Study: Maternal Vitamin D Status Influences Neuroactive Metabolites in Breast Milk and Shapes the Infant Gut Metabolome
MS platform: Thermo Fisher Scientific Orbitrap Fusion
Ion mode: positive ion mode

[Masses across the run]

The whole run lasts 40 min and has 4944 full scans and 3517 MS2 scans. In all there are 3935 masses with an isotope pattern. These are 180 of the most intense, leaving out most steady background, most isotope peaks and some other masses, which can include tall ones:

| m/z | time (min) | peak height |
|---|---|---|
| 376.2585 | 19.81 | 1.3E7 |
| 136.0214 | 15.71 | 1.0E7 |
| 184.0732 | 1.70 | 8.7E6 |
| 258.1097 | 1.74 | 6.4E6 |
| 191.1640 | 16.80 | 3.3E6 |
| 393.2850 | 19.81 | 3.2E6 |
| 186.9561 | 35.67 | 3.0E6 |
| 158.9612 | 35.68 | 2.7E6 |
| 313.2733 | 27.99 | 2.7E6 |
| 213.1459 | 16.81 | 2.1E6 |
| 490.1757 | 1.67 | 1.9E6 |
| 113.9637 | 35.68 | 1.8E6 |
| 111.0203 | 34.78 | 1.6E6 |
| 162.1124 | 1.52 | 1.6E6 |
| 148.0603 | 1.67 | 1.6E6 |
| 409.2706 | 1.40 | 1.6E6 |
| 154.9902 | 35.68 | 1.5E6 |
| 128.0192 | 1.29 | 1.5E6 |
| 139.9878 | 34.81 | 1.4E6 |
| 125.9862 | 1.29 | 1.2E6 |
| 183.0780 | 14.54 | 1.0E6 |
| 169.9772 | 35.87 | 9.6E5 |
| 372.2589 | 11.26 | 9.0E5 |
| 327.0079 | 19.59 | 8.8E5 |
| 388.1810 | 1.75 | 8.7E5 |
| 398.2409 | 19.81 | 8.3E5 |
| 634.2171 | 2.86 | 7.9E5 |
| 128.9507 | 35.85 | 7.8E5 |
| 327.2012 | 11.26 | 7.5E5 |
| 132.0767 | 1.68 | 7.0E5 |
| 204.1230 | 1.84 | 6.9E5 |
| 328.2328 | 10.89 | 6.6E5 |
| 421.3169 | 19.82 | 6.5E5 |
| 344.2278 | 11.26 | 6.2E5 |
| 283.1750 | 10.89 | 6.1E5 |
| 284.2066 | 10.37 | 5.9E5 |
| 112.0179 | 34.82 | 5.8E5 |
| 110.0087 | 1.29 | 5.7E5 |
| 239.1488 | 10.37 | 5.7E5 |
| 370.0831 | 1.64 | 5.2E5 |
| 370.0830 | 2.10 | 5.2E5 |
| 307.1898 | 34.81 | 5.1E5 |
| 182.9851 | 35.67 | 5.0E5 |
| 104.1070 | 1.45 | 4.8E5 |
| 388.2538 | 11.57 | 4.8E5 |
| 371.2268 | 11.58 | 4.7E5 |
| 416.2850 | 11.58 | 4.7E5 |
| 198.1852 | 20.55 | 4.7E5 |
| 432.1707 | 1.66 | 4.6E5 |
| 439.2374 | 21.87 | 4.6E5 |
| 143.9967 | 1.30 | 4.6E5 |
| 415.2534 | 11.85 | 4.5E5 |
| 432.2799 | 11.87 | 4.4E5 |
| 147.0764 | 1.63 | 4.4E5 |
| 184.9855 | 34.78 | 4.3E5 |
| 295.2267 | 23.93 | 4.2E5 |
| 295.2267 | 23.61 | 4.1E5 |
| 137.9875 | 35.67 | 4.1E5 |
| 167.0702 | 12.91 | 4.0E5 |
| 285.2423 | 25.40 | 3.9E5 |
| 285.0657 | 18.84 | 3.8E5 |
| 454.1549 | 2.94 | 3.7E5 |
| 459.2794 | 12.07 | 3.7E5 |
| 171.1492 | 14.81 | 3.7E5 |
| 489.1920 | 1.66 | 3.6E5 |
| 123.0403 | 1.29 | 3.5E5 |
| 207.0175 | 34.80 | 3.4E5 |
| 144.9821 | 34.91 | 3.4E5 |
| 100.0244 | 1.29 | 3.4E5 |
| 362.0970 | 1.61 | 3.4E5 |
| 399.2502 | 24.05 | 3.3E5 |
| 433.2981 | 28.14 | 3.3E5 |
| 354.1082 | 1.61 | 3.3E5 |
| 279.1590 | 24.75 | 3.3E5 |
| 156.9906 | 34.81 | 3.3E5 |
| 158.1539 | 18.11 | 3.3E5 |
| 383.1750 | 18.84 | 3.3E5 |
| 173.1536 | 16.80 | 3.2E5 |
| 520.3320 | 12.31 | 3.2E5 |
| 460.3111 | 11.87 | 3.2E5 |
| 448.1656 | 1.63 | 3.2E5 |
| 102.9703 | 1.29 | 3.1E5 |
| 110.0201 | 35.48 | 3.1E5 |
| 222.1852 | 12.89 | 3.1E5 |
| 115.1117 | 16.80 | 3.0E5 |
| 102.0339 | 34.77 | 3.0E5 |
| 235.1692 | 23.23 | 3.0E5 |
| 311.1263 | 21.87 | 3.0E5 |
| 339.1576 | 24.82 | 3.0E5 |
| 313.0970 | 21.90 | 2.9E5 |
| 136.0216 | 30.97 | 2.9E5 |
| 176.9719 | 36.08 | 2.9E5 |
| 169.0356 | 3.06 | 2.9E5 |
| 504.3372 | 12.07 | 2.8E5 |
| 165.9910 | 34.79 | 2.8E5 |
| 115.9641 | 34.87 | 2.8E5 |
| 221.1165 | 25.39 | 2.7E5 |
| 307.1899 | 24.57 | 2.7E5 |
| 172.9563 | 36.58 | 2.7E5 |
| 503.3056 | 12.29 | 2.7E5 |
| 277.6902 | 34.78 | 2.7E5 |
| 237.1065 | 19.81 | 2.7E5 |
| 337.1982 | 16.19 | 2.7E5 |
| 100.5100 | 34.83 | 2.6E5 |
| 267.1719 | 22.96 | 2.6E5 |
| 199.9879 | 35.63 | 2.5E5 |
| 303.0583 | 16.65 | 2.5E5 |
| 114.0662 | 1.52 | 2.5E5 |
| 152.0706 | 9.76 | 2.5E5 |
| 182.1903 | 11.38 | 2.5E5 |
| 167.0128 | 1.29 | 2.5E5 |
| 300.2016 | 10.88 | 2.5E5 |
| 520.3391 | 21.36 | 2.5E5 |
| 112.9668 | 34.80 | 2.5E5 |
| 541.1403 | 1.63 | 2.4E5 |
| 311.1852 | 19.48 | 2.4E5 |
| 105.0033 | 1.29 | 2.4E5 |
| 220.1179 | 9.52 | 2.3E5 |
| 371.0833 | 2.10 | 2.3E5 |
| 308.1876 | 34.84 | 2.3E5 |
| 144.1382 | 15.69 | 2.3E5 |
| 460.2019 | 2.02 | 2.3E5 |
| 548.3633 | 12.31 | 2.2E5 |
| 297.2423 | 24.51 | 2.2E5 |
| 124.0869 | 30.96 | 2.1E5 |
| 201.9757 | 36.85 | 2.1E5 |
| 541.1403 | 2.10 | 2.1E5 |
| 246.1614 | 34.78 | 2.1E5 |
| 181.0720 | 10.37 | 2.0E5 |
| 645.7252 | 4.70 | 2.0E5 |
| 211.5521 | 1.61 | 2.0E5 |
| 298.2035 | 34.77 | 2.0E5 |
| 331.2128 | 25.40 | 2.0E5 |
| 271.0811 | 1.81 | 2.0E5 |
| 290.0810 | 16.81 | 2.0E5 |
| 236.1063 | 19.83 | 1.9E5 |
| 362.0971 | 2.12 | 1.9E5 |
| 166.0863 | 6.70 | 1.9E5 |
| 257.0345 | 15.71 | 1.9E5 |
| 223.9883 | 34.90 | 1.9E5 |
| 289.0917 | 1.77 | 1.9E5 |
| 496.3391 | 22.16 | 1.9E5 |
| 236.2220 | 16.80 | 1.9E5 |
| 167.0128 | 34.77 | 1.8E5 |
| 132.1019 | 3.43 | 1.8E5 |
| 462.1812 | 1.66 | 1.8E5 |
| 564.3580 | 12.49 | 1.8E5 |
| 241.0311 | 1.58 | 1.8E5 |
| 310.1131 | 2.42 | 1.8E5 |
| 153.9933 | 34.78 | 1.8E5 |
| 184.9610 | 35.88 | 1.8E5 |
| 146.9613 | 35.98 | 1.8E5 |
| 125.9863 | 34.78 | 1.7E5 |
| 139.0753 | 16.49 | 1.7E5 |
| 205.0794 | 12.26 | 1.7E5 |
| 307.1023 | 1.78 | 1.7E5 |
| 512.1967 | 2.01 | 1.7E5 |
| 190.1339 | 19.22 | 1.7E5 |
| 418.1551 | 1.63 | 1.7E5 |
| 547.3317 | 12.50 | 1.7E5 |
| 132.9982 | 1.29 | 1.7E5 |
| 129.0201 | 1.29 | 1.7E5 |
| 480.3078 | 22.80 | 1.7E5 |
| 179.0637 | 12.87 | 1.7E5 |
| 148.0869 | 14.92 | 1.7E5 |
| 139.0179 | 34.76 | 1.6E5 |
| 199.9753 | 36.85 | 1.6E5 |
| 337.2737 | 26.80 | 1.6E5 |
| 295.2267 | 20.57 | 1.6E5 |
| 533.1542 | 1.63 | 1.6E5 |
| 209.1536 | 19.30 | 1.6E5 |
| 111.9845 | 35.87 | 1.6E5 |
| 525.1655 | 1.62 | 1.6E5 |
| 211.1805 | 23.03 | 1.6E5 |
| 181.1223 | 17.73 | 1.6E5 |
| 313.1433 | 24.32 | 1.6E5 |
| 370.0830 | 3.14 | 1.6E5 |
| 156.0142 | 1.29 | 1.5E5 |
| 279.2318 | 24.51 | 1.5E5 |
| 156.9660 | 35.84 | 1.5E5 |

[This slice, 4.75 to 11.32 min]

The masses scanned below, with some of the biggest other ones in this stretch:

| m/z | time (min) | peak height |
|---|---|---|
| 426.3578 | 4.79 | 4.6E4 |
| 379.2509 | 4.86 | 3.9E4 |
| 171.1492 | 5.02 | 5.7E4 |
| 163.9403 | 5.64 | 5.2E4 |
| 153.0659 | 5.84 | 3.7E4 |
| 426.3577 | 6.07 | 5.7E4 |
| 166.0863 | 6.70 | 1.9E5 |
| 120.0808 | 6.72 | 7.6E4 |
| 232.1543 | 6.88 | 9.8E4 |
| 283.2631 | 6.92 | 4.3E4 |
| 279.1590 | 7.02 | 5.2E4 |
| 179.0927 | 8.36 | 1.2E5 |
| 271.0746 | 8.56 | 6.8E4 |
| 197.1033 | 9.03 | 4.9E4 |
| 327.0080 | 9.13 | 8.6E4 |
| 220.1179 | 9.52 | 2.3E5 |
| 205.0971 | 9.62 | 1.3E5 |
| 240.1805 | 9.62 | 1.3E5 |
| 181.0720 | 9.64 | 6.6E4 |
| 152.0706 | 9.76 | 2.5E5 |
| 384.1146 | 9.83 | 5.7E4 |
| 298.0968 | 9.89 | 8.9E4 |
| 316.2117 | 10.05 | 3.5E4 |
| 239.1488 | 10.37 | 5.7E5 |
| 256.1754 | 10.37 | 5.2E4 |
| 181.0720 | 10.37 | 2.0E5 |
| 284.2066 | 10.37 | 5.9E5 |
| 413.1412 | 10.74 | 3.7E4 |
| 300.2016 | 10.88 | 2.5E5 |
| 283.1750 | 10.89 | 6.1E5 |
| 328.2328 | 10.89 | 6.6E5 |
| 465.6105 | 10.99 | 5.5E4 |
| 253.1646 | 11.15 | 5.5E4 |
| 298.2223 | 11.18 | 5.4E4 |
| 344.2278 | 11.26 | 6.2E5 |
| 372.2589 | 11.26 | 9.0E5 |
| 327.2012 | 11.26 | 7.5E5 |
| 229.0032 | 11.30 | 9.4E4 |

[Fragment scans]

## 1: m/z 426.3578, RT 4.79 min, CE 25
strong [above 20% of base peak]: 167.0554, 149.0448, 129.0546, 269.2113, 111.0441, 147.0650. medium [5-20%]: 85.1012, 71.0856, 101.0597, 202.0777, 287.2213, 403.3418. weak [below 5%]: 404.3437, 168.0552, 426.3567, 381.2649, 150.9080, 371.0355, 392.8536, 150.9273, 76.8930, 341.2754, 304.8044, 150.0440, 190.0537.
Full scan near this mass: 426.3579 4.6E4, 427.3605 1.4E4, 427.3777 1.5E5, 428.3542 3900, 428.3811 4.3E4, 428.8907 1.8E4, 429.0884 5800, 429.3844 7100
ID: Reads as siloxane background ion.

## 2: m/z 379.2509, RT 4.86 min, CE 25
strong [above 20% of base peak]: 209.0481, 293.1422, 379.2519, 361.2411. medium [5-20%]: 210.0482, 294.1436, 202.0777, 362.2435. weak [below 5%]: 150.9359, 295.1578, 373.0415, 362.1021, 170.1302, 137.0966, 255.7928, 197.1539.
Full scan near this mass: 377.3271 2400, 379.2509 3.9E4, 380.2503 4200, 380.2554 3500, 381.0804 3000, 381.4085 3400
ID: Precursor loses H2O to 361.2411. Formula candidates: C19H39O5S+, score 0.83; C22H36ClN2O+, score 0.09. The first would be C19H38O5S as [M+H]+. Assuming C19H39O5S+: fragment formulas: 361.2411 C19H37O4S+, 295.1578 C13H27O5S+, 293.1422 C13H25O5S+, 209.0481 C7H13O5S+. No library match.

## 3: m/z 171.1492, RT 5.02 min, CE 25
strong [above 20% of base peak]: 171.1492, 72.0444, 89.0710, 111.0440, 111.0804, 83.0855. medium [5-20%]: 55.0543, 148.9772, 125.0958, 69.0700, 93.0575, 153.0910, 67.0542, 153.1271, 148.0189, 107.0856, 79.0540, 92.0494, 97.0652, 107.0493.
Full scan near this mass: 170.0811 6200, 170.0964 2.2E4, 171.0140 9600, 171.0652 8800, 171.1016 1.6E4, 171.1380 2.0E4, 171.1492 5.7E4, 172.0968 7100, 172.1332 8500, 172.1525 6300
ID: C9H19N2O+; most likely C9H18N2O as [M+H]+. No structure assigned.
Peaks:
  171.1492 C9H19N2O+ precursor
  125.0958 C8H13O+ (loss of CH6N2)
  111.0804 C7H11O+ (loss of C2H8N2)
  107.0856 C8H11+
  97.0652 C6H9O+ (loss of C3H10N2)
  93.0575 C6H7N+•
  92.0494 C6H6N+
  89.0710 C3H9N2O+ (loss of C6H10)
  83.0855 C6H11+ (loss of C3H8N2O)
  79.0540 C6H7+
  72.0444 C3H6NO+ (loss of C6H13N)
  69.0700 C5H9+
  67.0542 C5H7+
  55.0543 C4H7+
Structure candidates for C9H18N2O [M+H]+, most likely first:
  3-Cyclohexyl-1,1-dimethylurea, CN(C)C(=O)NC1CCCCC1: 0.11
  something else: 0.89

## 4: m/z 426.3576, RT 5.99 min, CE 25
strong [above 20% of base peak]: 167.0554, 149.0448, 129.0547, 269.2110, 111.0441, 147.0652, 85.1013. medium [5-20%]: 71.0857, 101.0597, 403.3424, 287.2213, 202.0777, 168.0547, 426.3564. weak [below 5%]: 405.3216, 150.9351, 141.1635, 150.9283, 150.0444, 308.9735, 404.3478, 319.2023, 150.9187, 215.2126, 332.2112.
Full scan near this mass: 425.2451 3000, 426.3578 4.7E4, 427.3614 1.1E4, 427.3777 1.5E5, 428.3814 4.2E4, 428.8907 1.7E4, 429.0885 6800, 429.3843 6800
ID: Reads as siloxane background ion.

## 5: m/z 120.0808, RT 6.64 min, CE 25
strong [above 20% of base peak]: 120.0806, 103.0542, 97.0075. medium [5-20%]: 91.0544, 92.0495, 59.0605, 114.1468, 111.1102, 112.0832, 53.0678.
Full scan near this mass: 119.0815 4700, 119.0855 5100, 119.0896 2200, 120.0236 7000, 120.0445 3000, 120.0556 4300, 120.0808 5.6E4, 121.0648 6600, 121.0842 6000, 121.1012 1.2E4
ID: The ion is C8H10N+. Possibly formed in the source.
Peaks:
  120.0806 C8H10N+ precursor
  103.0542 C8H7+ (loss of NH3)
  92.0495 C6H6N+ (loss of C2H4)
  91.0544 C7H7+ (loss of CH3N)

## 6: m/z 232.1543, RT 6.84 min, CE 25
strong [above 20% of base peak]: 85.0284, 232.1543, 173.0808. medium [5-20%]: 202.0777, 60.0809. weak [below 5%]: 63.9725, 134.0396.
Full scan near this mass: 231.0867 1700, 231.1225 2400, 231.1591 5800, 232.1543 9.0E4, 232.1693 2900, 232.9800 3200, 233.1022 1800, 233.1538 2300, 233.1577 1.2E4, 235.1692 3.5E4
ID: Lipid: CAR 4:0 (C11H21NO4, [M+H]+).
Peaks:
  232.1543 C11H22NO4+ precursor
  173.0808 C8H13O4+ (loss of C3H9N)
  85.0284 C4H5O2+
  60.0809 C3H10N+

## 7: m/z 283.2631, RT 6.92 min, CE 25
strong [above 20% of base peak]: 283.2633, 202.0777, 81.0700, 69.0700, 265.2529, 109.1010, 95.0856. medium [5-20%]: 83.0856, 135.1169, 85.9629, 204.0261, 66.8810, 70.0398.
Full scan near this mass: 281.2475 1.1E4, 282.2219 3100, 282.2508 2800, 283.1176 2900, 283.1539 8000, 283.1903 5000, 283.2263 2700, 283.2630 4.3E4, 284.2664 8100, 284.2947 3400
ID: The ion is C18H35O2+.
Peaks:
  283.2633 C18H35O2+ precursor
  265.2529 C18H33O+ (loss of H2O)
  135.1169 C10H15+
  109.1010 C8H13+
  95.0856 C7H11+
  83.0856 C6H11+
  81.0700 C6H9+
  69.0700 C5H9+

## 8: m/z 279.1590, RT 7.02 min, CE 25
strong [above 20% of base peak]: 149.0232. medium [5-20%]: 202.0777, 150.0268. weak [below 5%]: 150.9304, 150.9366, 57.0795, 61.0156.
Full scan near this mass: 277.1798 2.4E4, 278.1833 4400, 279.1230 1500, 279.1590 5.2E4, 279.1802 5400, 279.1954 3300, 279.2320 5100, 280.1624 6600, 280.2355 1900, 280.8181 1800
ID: C16H23O4+; most likely C16H22O4 as [M+H]+. No structure assigned. Class: Benzene and substituted derivatives.
Peaks:
  149.0232 C8H5O3+

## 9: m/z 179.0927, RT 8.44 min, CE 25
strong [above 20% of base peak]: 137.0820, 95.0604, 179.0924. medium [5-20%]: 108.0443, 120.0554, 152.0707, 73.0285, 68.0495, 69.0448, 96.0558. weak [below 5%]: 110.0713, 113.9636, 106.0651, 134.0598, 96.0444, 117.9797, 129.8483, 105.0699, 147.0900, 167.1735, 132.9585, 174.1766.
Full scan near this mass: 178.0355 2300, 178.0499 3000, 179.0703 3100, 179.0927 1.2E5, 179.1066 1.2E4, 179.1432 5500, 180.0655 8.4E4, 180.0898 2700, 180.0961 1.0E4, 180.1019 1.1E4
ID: C8H11N4O+; most likely C8H10N4O as [M+H]+. No structure assigned.
Peaks:
  179.0924 C8H11N4O+ precursor
  137.0820 C6H9N4+ (loss of C2H2O)
  120.0554 C6H6N3+ (loss of C2H5NO)
  110.0713 C5H8N3+ (loss of C3H3NO)
  108.0443 C6H6NO+ (loss of C2H5N3)
  96.0558 C4H6N3+ (loss of C4H5NO)
  95.0604 C5H7N2+ (loss of C3H4N2O)
  69.0448 C3H5N2+
  68.0495 C4H6N+

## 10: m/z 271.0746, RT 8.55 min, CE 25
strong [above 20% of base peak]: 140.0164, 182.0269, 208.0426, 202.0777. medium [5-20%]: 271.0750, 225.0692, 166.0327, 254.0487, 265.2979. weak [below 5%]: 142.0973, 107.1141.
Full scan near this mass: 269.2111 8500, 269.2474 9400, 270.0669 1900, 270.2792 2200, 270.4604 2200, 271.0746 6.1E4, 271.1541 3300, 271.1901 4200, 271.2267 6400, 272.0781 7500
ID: Likely 3-(Cystein-S-yl)paracetamol, CC(=O)Nc1ccc(O)c(SCC(N)C(=O)O)c1 (C11H14N2O4S, [M+H]+). Class: Carboxylic acids and derivatives.
Peaks:
  271.0750 C11H15N2O4S+ precursor
  254.0487 C11H12NO4S+ (loss of NH3)
  225.0692 C10H13N2O2S+ (loss of CH2O2)
  208.0426 C10H10NO2S+ (loss of CH5NO2)
  182.0269 C8H8NO2S+ (loss of C3H7NO2)
  166.0327 C8H8NOS+
  140.0164 C6H6NOS+
Structure candidates for C11H14N2O4S [M+H]+, most likely first:
  3-(Cystein-S-yl)paracetamol, CC(=O)Nc1ccc(O)c(SCC(N)C(=O)O)c1: 0.73
  CC(=O)Nc1ccc(O)cc1SCC(N)C(=O)O: 0.04
  something else: 0.23

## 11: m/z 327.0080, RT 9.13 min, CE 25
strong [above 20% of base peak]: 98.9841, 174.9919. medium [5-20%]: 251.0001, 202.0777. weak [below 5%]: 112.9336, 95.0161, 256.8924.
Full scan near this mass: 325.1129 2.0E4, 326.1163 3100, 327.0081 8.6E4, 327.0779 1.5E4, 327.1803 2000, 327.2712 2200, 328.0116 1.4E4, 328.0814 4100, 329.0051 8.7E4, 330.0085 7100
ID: The ion is C9H19Cl3O4P+. Class: Organic phosphoric acids and derivatives.
Structure candidates for C9H18Cl3O4P [M+H]+, most likely first:
  Tris(1-chloro-2-propyl)phosphate, CC(CCl)OP(=O)(OC(C)CCl)OC(C)CCl: 0.28
  bis(1-chloropropan-2-yl) 2-chloropropyl phosphate, CC(Cl)COP(=O)(OC(C)CCl)OC(C)CCl: 0.05
  Tris(2-chloropropyl) phosphate, CC(Cl)COP(=O)(OCC(C)Cl)OCC(C)Cl: 0.04
  something else: 0.63

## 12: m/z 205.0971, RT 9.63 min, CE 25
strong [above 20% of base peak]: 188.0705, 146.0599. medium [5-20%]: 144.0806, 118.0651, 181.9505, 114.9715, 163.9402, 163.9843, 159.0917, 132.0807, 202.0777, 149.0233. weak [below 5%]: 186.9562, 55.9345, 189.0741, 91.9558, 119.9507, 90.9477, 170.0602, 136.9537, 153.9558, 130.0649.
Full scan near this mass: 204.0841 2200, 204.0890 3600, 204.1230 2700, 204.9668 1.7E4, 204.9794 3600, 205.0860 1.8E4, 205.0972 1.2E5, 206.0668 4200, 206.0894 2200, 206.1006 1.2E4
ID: Likely Tryptophan, NC(Cc1c[nH]c2ccccc12)C(=O)O (C11H12N2O2, [M+H]+). Class: Indoles and derivatives.
Peaks:
  188.0705 C11H10NO2+ (loss of NH3)
  159.0917 C10H11N2+ tryptophan immonium
  146.0599 C9H8NO+ (loss of C2H5NO)
  144.0806 C10H10N+ (loss of CH3NO2)
  132.0807 C9H10N+ (loss of C2H3NO2)
  118.0651 C8H8N+ (loss of C3H5NO2)
Structure candidates for C11H12N2O2 [M+H]+, most likely first:
  Tryptophan, NC(Cc1c[nH]c2ccccc12)C(=O)O: 0.81
  something else: 0.19

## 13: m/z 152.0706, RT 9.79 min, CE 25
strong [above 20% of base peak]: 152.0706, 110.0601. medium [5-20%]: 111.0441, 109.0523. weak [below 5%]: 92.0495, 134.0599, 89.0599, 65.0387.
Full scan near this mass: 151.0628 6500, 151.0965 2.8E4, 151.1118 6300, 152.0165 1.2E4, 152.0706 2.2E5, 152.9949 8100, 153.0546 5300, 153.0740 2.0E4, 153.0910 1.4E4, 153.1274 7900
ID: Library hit: Acetaminophen; C8H9NO2; [M+H]+; c1cc(O)ccc1NC(C)=O. The spectrum does not separate it from 3-Acetamidophenol (CC(=O)Nc1cccc(O)c1). Compound class: Benzenoids / Phenols.
Peaks:
  152.0706 C8H10NO2+ precursor
  134.0599 C8H8NO+ (loss of H2O)
  111.0441 C6H7O2+ (loss of C2H3N)
  110.0601 C6H8NO+ (loss of C2H2O)
  92.0495 C6H6N+ (loss of C2H4O2)
  65.0387 C5H5+ (loss of C3H5NO2)

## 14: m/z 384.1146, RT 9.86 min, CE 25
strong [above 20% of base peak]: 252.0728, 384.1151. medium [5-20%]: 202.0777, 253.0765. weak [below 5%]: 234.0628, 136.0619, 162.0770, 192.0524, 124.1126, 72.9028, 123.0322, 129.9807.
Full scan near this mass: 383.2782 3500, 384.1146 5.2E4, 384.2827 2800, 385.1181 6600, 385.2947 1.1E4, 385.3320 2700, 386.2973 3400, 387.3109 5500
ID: Neutral formula C14H17N5O8 ([M+H]+); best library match S-N6-succinyladenosine, SMILES O=C(O)CC(Nc1ncnc2c1ncn2C1OC(CO)C(O)C1O)C(=O)O. Compound class: Nucleosides, nucleotides, and analogues / Purine nucleosides.
Peaks:
  384.1151 C14H18N5O8+ precursor
  252.0728 C9H10N5O4+
  234.0628 C9H8N5O3+
  192.0524 C7H6N5O2+
  162.0770 C7H8N5+
  136.0619 C5H6N5+ protonated adenine

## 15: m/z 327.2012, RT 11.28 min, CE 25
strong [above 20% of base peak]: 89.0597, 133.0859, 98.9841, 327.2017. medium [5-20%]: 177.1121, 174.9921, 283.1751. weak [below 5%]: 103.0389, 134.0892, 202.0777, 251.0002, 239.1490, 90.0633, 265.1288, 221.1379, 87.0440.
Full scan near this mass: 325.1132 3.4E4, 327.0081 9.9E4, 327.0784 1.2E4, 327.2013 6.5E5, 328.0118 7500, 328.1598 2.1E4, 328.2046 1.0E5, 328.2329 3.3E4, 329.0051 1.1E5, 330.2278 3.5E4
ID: Best structure, with high confidence: heptaethylene glycol, OCCOCCOCCOCCOCCOCCOCCO (C14H30O8, [M+H]+). Class: Organooxygen compounds.
Peaks:
  327.2017 C14H31O8+ precursor
  283.1751 C12H27O7+ (loss of C2H4O)
  177.1121 C8H17O4+
  133.0859 C6H13O3+
  103.0389 C4H7O3+
  89.0597 C4H9O2+
Structure candidates for C14H30O8 [M+H]+, most likely first:
  heptaethylene glycol, OCCOCCOCCOCCOCCOCCOCCO: 0.96
  something else: 0.04

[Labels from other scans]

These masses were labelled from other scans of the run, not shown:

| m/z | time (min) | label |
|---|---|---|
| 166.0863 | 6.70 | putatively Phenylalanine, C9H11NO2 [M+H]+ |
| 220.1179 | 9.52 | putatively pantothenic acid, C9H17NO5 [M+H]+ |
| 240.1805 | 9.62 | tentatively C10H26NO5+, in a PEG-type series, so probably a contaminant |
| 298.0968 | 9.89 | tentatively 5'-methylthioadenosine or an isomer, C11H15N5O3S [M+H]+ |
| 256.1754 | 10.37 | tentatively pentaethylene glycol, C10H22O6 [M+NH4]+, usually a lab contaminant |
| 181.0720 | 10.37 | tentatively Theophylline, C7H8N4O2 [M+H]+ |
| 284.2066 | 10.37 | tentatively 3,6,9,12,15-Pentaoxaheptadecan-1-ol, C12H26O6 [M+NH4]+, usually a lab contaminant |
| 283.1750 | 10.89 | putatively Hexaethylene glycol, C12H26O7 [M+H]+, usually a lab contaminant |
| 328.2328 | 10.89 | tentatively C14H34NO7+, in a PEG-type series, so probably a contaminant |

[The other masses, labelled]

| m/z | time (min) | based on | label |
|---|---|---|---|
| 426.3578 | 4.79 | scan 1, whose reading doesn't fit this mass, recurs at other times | unknown (perhaps background, or a peak's tail) |
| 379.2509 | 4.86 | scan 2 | unknown |
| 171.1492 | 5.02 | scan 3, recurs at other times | probably C9H18N2O [M+H]+ (perhaps background, or a peak's tail) |
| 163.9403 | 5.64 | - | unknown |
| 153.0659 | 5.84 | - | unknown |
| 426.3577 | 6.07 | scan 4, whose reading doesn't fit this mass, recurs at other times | unknown (perhaps background, or a peak's tail) |
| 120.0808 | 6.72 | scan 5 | C8H10N+ |
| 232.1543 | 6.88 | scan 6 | CAR 4:0, C11H21NO4 [M+H]+ |
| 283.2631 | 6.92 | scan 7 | C18H35O2+ |
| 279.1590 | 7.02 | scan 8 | probably C16H22O4 [M+H]+ |
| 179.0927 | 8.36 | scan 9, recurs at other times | probably C8H10N4O [M+H]+ (perhaps background, or a peak's tail) |
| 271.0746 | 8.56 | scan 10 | likely 3-(Cystein-S-yl)paracetamol, C11H14N2O4S [M+H]+ |
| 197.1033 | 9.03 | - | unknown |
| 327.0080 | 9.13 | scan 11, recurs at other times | C9H19Cl3O4P+ (perhaps background, or a peak's tail) |
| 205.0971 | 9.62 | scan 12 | likely Tryptophan, C11H12N2O2 [M+H]+ |
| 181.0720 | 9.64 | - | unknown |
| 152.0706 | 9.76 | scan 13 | putatively Acetaminophen or an isomer, C8H9NO2 [M+H]+ |
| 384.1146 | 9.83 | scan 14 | putatively S-N6-succinyladenosine, C14H17N5O8 [M+H]+ |
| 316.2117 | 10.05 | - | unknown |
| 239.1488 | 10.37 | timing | probably [M+H]+ of the molecule that gives 256.1754 (tentatively pentaethylene glycol), usually a lab contaminant |
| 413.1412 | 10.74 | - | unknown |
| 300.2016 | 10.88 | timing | probably [M+NH4]+ of the molecule that gives 283.1750 (putatively Hexaethylene glycol), usually a lab contaminant |
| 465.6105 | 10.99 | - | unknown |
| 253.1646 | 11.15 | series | probably an ethoxylated polymer, in a series 44.026 Da apart in neutral mass |
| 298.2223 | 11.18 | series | probably an ethoxylated polymer, in a series 44.026 Da apart in neutral mass |
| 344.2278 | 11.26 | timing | probably [M+NH4]+ of the molecule that gives 327.2012 (heptaethylene glycol), usually a lab contaminant |
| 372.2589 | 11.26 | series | probably an ethoxylated polymer, in a series 44.026 Da apart in neutral mass |
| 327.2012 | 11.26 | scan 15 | heptaethylene glycol, C14H30O8 [M+H]+, usually a lab contaminant |
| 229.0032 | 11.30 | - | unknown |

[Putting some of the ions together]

- At 10.37 min, 2 masses probably come from one molecule, tentatively pentaethylene glycol (C10H22O6), usually a lab contaminant: 256.1754 [M+NH4]+ and 239.1488 [M+H]+.
- At 10.89 min, 2 masses probably come from one molecule, putatively Hexaethylene glycol (C12H26O7), usually a lab contaminant: 283.1750 [M+H]+ and 300.2016 [M+NH4]+.
- At 11.26 min, 2 masses probably come from one molecule, heptaethylene glycol (C14H30O8), usually a lab contaminant: 327.2012 [M+H]+ and 344.2278 [M+NH4]+.